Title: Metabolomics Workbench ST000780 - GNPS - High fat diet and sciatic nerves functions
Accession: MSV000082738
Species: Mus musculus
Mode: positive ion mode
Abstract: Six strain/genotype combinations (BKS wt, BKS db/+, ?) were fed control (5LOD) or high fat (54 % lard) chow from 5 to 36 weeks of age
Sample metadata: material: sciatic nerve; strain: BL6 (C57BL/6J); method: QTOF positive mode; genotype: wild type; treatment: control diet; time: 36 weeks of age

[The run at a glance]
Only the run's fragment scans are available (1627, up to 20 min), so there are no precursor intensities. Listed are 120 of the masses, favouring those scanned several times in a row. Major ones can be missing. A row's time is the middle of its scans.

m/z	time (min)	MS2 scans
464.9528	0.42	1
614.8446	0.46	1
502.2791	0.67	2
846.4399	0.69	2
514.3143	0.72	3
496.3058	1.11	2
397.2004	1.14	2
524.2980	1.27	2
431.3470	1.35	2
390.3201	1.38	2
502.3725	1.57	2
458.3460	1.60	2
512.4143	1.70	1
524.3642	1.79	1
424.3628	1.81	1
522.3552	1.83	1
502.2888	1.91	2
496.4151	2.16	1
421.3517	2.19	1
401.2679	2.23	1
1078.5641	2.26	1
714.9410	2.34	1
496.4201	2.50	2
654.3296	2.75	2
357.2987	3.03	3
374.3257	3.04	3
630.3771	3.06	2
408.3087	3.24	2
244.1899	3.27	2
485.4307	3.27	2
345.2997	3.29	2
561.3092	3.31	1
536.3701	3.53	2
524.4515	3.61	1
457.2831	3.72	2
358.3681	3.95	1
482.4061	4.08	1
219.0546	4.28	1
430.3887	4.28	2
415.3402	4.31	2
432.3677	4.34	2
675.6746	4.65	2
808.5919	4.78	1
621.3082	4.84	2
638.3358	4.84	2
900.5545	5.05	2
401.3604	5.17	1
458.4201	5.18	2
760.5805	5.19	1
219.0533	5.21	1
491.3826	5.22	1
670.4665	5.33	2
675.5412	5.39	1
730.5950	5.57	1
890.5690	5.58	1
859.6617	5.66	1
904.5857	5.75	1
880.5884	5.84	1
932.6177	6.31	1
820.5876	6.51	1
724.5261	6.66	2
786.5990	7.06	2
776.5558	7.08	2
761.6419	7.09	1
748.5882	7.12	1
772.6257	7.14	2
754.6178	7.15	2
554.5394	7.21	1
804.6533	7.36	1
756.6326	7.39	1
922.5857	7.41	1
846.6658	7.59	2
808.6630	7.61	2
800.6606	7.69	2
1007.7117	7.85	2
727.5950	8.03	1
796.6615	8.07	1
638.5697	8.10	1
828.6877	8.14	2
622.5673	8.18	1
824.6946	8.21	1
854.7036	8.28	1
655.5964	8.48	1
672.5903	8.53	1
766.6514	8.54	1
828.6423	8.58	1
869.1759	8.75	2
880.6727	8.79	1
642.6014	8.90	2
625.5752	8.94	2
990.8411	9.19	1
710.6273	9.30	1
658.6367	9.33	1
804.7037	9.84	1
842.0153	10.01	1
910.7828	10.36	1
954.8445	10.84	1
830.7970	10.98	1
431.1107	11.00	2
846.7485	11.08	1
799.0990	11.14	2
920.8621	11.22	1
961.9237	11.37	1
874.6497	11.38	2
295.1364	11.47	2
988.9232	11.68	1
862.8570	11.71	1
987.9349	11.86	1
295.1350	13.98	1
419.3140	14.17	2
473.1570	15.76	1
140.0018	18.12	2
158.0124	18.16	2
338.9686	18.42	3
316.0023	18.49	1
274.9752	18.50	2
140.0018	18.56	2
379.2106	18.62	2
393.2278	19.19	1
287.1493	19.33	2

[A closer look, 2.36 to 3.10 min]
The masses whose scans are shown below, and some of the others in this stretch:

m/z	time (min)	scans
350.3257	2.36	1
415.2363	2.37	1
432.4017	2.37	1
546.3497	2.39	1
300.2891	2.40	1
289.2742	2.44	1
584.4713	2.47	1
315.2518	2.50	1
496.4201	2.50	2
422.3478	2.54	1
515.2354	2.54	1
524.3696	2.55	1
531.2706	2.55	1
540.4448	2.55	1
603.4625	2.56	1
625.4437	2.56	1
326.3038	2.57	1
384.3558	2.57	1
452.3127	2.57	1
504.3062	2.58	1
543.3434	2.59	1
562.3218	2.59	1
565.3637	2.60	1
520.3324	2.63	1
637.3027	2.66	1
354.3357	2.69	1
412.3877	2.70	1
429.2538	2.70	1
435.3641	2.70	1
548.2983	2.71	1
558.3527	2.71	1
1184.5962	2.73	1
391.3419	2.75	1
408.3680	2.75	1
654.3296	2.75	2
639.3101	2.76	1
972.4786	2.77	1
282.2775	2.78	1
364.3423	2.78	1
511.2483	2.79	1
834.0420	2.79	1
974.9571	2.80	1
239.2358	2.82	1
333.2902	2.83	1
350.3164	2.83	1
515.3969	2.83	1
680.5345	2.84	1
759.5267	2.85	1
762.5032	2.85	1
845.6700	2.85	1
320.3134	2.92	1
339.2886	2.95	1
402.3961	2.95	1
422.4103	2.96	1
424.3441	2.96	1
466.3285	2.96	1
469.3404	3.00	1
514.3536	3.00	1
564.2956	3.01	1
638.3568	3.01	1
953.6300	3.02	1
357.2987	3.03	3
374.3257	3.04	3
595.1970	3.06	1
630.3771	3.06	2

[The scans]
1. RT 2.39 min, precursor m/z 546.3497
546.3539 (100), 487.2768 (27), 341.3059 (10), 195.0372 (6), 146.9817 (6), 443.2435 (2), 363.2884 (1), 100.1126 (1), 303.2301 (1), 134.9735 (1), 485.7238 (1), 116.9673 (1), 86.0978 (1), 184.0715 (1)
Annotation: Level 3: C26H54NO7P | [M+Na]+ | LPC 18:0 or isomer.
Peak assignments:
546.3539 = C26H54NNaO7P+ (precursor)
341.3059 = C21H41O3+
146.9817 = C2H5NaO4P+
100.1126 = C6H14N+

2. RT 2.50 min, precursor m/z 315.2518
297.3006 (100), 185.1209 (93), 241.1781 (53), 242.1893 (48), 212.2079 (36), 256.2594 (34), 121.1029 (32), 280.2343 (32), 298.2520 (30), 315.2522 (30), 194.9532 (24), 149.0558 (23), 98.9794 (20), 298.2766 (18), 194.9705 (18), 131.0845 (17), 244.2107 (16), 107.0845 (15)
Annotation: Ion formula C18H35O4+; adduct and structure open.

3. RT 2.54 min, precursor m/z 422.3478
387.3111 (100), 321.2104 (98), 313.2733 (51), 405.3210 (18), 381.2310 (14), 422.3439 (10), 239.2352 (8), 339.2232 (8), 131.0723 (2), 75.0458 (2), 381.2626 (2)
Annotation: [M+NH4]+ of C22H44O6; a weak lead is [3-(2,3-dihydroxypropoxy)-2-hydroxypropyl] hexadecanoate, CCCCCCCCCCCCCCCC(=O)OCC(O)COCC(O)CO or something close to it. Class: Glycerolipids.
Peak assignments:
422.3439 = C22H48NO6+ (precursor)
405.3210 = C22H45O6+
387.3111 = C22H43O5+
313.2733 = C19H37O3+

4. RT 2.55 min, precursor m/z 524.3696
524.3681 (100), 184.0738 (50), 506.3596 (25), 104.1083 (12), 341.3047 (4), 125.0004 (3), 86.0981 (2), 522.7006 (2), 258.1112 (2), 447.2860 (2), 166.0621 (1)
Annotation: [M+H]+ of LPC 18:0, C26H54NO7P (rule-based lipid annotation).
Peak assignments:
524.3681 = C26H55NO7P+ (precursor)
506.3596 = C26H53NO6P+
341.3047 = C21H41O3+
184.0738 = C5H15NO4P+
125.0004 = C2H6O4P+
104.1083 = C5H14NO+

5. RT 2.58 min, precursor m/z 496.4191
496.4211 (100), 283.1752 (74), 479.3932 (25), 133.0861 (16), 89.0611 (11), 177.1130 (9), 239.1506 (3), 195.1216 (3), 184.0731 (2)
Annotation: Ion C26H58NO7+, likely [M+NH4]+ of C26H54O7; structure open.
Peak assignments:
496.4211 = C26H58NO7+ (precursor)
479.3932 = C26H55O7+
283.1752 = C12H27O7+

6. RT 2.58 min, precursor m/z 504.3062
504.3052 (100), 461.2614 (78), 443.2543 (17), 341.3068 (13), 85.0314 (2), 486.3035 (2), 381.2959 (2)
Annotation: [M+Na]+ of LPE 18:0, C23H48NO7P; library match, given at the level the spectrum supports.
Peak assignments:
504.3052 = C23H48NNaO7P+ (precursor)
461.2614 = C21H43NaO7P+
443.2543 = C21H41NaO6P+
381.2959 = C21H42NaO4+
341.3068 = C21H41O3+

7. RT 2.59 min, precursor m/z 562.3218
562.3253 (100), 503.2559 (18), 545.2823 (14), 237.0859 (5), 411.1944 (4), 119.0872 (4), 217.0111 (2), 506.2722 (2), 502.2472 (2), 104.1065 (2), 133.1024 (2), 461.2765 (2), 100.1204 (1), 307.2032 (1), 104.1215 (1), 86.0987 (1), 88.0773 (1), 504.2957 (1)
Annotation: Elutes with scan 4, and together they fit one molecule, C26H54NO7P, as [M+H]+ there and [M+K]+ here. From this scan alone: Small ions: 133.1024 C10H13+, 104.1065 C5H14NO+. No confident formula. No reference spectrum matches.

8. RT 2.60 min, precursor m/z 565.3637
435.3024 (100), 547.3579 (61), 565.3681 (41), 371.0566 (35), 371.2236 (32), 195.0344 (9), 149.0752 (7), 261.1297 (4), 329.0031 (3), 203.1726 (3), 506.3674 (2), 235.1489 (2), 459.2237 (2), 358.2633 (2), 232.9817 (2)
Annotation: Ion C31H53N2O5S+, likely [M+H]+ of C31H52N2O5S; structure open. A better scan would help confirm this.
Peak assignments:
565.3681 = C31H53N2O5S+ (precursor)
547.3579 = C31H51N2O4S+
149.0752 = C5H13N2OS+

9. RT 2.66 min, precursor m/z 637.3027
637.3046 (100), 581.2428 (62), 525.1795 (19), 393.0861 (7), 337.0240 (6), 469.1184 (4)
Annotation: Ion formula probably C33H51O8P2+. Another ion of the same compound would help confirm this.
Peak assignments:
637.3046 = C33H51O8P2+ (precursor)
581.2428 = C29H43O8P2+
525.1795 = C25H35O8P2+
469.1184 = C21H27O8P2+
393.0861 = C15H23O8P2+
337.0240 = C11H15O8P2+

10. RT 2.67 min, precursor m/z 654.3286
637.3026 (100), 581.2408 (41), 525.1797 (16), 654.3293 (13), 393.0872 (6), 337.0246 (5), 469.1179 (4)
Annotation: [M+NH4]+ of C33H50O8P2; best candidate, uncertain: CC(C)(C)c1ccc(OP2(=O)OCC3(CO2)COP(=O)(Oc2ccc(C(C)(C)C)cc2C(C)(C)C)OC3)c(C(C)(C)C)c1.
Peak assignments:
654.3293 = C33H54NO8P2+ (precursor)
637.3026 = C33H51O8P2+
581.2408 = C29H43O8P2+
525.1797 = C25H35O8P2+
393.0872 = C15H23O8P2+
Candidates for C33H50O8P2 [M+NH4]+, with the chance of each:
CC(C)(C)c1ccc(OP2(=O)OCC3(CO2)COP(=O)(Oc2ccc(C(C)(C)C)cc2C(C)(C)C)OC3)c(C(C)(C)C)c1 0.63
not listed 0.37

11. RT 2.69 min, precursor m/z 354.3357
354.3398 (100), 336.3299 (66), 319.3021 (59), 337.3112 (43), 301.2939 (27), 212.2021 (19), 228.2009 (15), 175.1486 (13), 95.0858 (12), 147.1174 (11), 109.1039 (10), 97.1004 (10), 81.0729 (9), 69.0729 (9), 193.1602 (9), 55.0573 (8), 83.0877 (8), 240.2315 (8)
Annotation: Ion formula C22H44NO2+; adduct and structure open.
Peak assignments:
354.3398 = C22H44NO2+ (precursor)
337.3112 = C22H41O2+
319.3021 = C22H39O+
240.2315 = C15H30NO+
212.2021 = C13H26NO+
193.1602 = C13H21O+
175.1486 = C13H19+
147.1174 = C11H15+
97.1004 = C7H13+
95.0858 = C7H11+

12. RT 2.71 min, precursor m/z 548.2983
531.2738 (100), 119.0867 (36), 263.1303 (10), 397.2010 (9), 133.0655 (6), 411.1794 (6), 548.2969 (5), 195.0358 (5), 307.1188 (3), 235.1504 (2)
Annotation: Ion C33H42NO6+, likely [M+NH4]+ of C33H38O6; structure open.
Peak assignments:
548.2969 = C33H42NO6+ (precursor)
531.2738 = C33H39O6+
411.1794 = C24H27O6+
397.2010 = C24H29O5+
133.0655 = C9H9O+
119.0867 = C9H11+

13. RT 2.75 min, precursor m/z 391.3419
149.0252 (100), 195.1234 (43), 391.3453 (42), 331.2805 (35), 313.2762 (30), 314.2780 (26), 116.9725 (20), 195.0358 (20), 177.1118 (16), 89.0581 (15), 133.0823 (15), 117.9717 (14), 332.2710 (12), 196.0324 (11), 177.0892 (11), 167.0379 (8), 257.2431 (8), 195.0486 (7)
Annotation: Ion formula C22H47O5+; adduct and structure open. A better scan would help confirm this. Much of the strong signal is not assigned to this ion.

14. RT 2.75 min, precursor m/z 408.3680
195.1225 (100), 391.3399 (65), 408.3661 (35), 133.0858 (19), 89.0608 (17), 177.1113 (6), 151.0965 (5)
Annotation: [M+NH4]+ of C22H46O5; a weak lead is 2-[2-[2-(2-tetradecoxyethoxy)ethoxy]ethoxy]ethanol, CCCCCCCCCCCCCCOCCOCCOCCOCCO or something close to it.
Peak assignments:
408.3661 = C22H50NO5+ (precursor)
391.3399 = C22H47O5+
195.1225 = C8H19O5+
151.0965 = C6H15O4+

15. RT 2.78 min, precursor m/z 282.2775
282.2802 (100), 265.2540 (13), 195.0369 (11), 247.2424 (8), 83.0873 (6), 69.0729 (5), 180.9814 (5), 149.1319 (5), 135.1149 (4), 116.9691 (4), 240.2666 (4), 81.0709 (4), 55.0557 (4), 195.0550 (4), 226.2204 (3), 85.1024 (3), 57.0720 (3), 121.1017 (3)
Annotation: Ion C18H36NO+, likely [M+H]+ of C18H35NO; structure open.

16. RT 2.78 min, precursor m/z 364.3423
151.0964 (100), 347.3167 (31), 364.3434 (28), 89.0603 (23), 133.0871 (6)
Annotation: [M+NH4]+ of C20H42O4; probably 2-[2-(2-tetradecoxyethoxy)ethoxy]ethanol, CCCCCCCCCCCCCCOCCOCCOCCO or a near isomer.
Peak assignments:
364.3434 = C20H46NO4+ (precursor)
347.3167 = C20H43O4+
151.0964 = C6H15O4+

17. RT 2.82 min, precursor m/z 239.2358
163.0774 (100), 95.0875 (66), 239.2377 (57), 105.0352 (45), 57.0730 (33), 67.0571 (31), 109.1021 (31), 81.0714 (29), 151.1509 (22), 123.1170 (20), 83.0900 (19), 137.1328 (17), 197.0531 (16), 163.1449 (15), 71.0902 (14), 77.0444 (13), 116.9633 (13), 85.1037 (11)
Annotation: Ion formula C16H31O+; adduct and structure open. A better scan would help confirm this. Much of the strong signal is not assigned to this ion.

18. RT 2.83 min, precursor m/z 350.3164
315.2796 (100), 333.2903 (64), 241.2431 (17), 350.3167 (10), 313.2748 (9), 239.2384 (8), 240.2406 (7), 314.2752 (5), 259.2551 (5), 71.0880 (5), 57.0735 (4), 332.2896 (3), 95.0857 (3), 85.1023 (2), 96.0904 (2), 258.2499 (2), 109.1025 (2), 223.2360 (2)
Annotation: Losses from the precursor: NH3 to 333.2903, H2O + NH3 to 315.2796. Formula candidates: C21H40N3O+, score 0.90. The first would be C21H39N3O as [M+H]+. If C21H40N3O+: assigned ions: 333.2903 C21H37N2O+, 315.2796 C21H35N2+, 239.2384 C16H31O+. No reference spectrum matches.

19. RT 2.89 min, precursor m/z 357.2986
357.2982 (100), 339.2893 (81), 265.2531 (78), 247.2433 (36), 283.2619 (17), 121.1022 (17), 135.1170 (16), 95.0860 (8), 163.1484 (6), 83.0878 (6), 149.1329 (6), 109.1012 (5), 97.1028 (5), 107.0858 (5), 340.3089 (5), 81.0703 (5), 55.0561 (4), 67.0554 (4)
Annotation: Ion formula C21H41O4+; adduct and structure open.
Peak assignments:
357.2982 = C21H41O4+ (precursor)
339.2893 = C21H39O3+
283.2619 = C18H35O2+
265.2531 = C18H33O+
247.2433 = C18H31+
163.1484 = C12H19+
149.1329 = C11H17+
135.1170 = C10H15+
121.1022 = C9H13+
109.1012 = C8H13+
107.0858 = C8H11+
95.0860 = C7H11+
81.0703 = C6H9+
67.0554 = C5H7+

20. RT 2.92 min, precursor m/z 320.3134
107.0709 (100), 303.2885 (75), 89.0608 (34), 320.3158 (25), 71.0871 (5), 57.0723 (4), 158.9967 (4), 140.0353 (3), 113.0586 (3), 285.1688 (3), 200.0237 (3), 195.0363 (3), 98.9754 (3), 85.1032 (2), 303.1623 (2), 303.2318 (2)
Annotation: [M+NH4]+ of C18H38O3; a weak lead is 2-(2-tetradecoxyethoxy)ethanol, CCCCCCCCCCCCCCOCCOCCO or something close to it.
Peak assignments:
320.3158 = C18H42NO3+ (precursor)
303.2885 = C18H39O3+
107.0709 = C4H11O3+

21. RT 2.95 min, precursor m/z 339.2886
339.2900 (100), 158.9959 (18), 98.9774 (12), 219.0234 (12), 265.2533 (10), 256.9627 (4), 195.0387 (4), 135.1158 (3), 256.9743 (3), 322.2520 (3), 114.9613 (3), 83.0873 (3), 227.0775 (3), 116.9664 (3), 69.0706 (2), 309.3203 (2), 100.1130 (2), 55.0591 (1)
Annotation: Ion formula probably C21H39O3+. A better scan would help confirm this.

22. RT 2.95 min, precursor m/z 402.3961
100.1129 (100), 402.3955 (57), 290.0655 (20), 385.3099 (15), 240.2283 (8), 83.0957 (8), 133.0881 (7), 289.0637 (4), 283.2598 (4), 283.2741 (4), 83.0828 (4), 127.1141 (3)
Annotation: Ion formula probably C24H52NO3+. A better scan would help confirm this.
Peak assignments:
402.3955 = C24H52NO3+ (precursor)
100.1129 = C6H14N+

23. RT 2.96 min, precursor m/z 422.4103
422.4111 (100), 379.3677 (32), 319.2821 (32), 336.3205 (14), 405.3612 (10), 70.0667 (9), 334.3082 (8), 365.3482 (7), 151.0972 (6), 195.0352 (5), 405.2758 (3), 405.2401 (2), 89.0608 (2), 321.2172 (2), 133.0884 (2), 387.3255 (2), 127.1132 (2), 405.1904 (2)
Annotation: Small ions: 127.1132 C8H15O+, 89.0608 C4H9O2+. No confident formula. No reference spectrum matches.

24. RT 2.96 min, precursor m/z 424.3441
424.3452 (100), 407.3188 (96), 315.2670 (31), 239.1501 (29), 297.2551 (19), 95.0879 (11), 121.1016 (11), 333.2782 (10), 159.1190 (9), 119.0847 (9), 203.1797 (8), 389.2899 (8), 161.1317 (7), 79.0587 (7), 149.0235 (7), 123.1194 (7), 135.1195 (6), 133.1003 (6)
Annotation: Ion C25H46NO4+, likely [M+NH4]+ of C25H42O4; structure open.
Peak assignments:
424.3452 = C25H46NO4+ (precursor)
407.3188 = C25H43O4+
333.2782 = C22H37O2+
315.2670 = C22H35O+
203.1797 = C15H23+
161.1317 = C12H17+
149.0235 = C8H5O3+
133.1003 = C10H13+
121.1016 = C9H13+
119.0847 = C9H11+

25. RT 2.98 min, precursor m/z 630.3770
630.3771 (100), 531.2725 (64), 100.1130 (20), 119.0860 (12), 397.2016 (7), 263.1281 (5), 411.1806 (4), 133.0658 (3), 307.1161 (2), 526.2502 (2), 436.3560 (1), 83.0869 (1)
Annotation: Small ions: 119.0860 C9H11+, 100.1130 C6H14N+. Formula candidates: C39H52NO6+, score 0.13; C32H57NO9P+, score 0.10. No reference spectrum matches.

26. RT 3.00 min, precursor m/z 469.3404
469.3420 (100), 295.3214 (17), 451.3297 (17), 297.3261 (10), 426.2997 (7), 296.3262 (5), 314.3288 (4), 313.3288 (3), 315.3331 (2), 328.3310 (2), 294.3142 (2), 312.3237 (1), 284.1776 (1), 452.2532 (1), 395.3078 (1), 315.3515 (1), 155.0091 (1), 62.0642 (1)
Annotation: Ion formula probably C29H45N2O3+.

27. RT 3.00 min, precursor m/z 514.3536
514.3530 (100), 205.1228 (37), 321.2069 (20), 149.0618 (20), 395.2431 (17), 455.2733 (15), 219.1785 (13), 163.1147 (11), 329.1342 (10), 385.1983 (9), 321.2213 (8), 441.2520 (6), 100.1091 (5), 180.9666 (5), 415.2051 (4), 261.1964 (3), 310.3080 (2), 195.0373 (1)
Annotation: Ion formula C31H48NO5+; adduct and structure open. A better scan would help confirm this.

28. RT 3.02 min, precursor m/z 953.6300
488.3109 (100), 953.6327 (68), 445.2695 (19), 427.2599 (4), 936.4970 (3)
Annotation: Ion formula probably C46H96N2NaO12P2+. Another ion of the same compound would help confirm this.

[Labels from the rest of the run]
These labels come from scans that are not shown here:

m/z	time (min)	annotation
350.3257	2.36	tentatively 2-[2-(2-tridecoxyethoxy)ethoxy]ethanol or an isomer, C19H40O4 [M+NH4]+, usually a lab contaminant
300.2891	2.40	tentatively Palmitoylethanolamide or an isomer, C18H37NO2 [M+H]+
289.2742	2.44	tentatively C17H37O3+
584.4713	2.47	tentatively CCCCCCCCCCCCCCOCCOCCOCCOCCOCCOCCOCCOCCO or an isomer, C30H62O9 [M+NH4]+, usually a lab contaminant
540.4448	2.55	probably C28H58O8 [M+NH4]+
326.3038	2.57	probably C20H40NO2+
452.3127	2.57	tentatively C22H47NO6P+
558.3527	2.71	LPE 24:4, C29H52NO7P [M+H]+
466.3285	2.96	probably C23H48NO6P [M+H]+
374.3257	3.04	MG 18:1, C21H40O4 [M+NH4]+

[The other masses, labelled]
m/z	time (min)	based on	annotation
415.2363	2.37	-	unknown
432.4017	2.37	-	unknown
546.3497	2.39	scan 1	tentatively LPC 18:0 or an isomer, C26H54NO7P [M+Na]+
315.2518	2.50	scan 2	probably C18H35O4+
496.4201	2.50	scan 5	probably C26H54O7 [M+NH4]+
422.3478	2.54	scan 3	tentatively [3-(2,3-dihydroxypropoxy)-2-hydroxypropyl] hexadecanoate or an isomer, C22H44O6 [M+NH4]+, usually a lab contaminant
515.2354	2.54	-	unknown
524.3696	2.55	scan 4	LPC 18:0, C26H54NO7P [M+H]+
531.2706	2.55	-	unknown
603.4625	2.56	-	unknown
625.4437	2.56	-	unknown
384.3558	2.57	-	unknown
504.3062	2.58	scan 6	putatively LPE 18:0, C23H48NO7P [M+Na]+
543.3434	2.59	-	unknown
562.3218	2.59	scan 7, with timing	probably [M+K]+ of the molecule that gives 524.3696 (LPC 18:0)
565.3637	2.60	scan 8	probably C31H52N2O5S [M+H]+
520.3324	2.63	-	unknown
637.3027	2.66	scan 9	tentatively C33H51O8P2+
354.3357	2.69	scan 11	C22H44NO2+
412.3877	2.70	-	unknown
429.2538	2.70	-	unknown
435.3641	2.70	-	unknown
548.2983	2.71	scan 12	probably C33H38O6 [M+NH4]+
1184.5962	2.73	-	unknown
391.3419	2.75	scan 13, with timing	probably [M+H]+ of the molecule that gives 408.3680 (C22H46O5), usually a lab contaminant
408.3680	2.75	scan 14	tentatively 2-[2-[2-(2-tetradecoxyethoxy)ethoxy]ethoxy]ethanol or an isomer, C22H46O5 [M+NH4]+, usually a lab contaminant
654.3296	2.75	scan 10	tentatively CC(C)(C)c1ccc(OP2(=O)OCC3(CO2)COP(=O)(Oc2ccc(C(C)(C)C)cc2C(C)(C)C)OC3)c(C(C)(C)C)c1, C33H50O8P2 [M+NH4]+, usually a lab contaminant
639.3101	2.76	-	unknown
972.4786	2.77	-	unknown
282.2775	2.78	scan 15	probably C18H35NO [M+H]+
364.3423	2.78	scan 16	likely 2-[2-(2-tetradecoxyethoxy)ethoxy]ethanol or an isomer, C20H42O4 [M+NH4]+, usually a lab contaminant
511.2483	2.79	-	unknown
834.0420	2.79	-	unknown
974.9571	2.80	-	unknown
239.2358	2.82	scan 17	probably C16H31O+ (the spectrum may be mixed)
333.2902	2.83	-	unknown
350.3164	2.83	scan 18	unknown
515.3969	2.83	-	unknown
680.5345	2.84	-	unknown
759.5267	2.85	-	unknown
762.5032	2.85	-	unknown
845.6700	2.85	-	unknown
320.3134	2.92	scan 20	tentatively 2-(2-tetradecoxyethoxy)ethanol or an isomer, C18H38O3 [M+NH4]+, usually a lab contaminant
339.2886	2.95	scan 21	tentatively C21H39O3+
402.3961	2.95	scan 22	tentatively C24H52NO3+
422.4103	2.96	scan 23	unknown
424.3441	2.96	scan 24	probably C25H42O4 [M+NH4]+
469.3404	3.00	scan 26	tentatively C29H45N2O3+
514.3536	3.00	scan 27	probably C31H48NO5+
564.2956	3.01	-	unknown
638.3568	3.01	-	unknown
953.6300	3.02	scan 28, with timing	probably [2M+Na]+ of the molecule that gives 466.3285 (C23H48NO6P)
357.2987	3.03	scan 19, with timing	probably [M+H]+ of the molecule that gives 374.3257 (MG 18:1)
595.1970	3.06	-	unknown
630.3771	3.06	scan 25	unknown

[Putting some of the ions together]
- At 2.55 min, 2 masses probably come from one molecule, LPC 18:0 (C26H54NO7P): 524.3696 [M+H]+ and 562.3218 [M+K]+.
- At 2.75 min, 2 masses probably come from one molecule, tentatively 2-[2-[2-(2-tetradecoxyethoxy)ethoxy]ethoxy]ethanol or an isomer (C22H46O5), usually a lab contaminant: 408.3680 [M+NH4]+ and 391.3419 [M+H]+.
- At 2.96 min, 2 masses probably come from one molecule, C23H48NO6P: 466.3285 [M+H]+ and 953.6300 [2M+Na]+.
- At 3.04 min, 2 masses probably come from one molecule, MG 18:1 (C21H40O4): 374.3257 [M+NH4]+ and 357.2987 [M+H]+.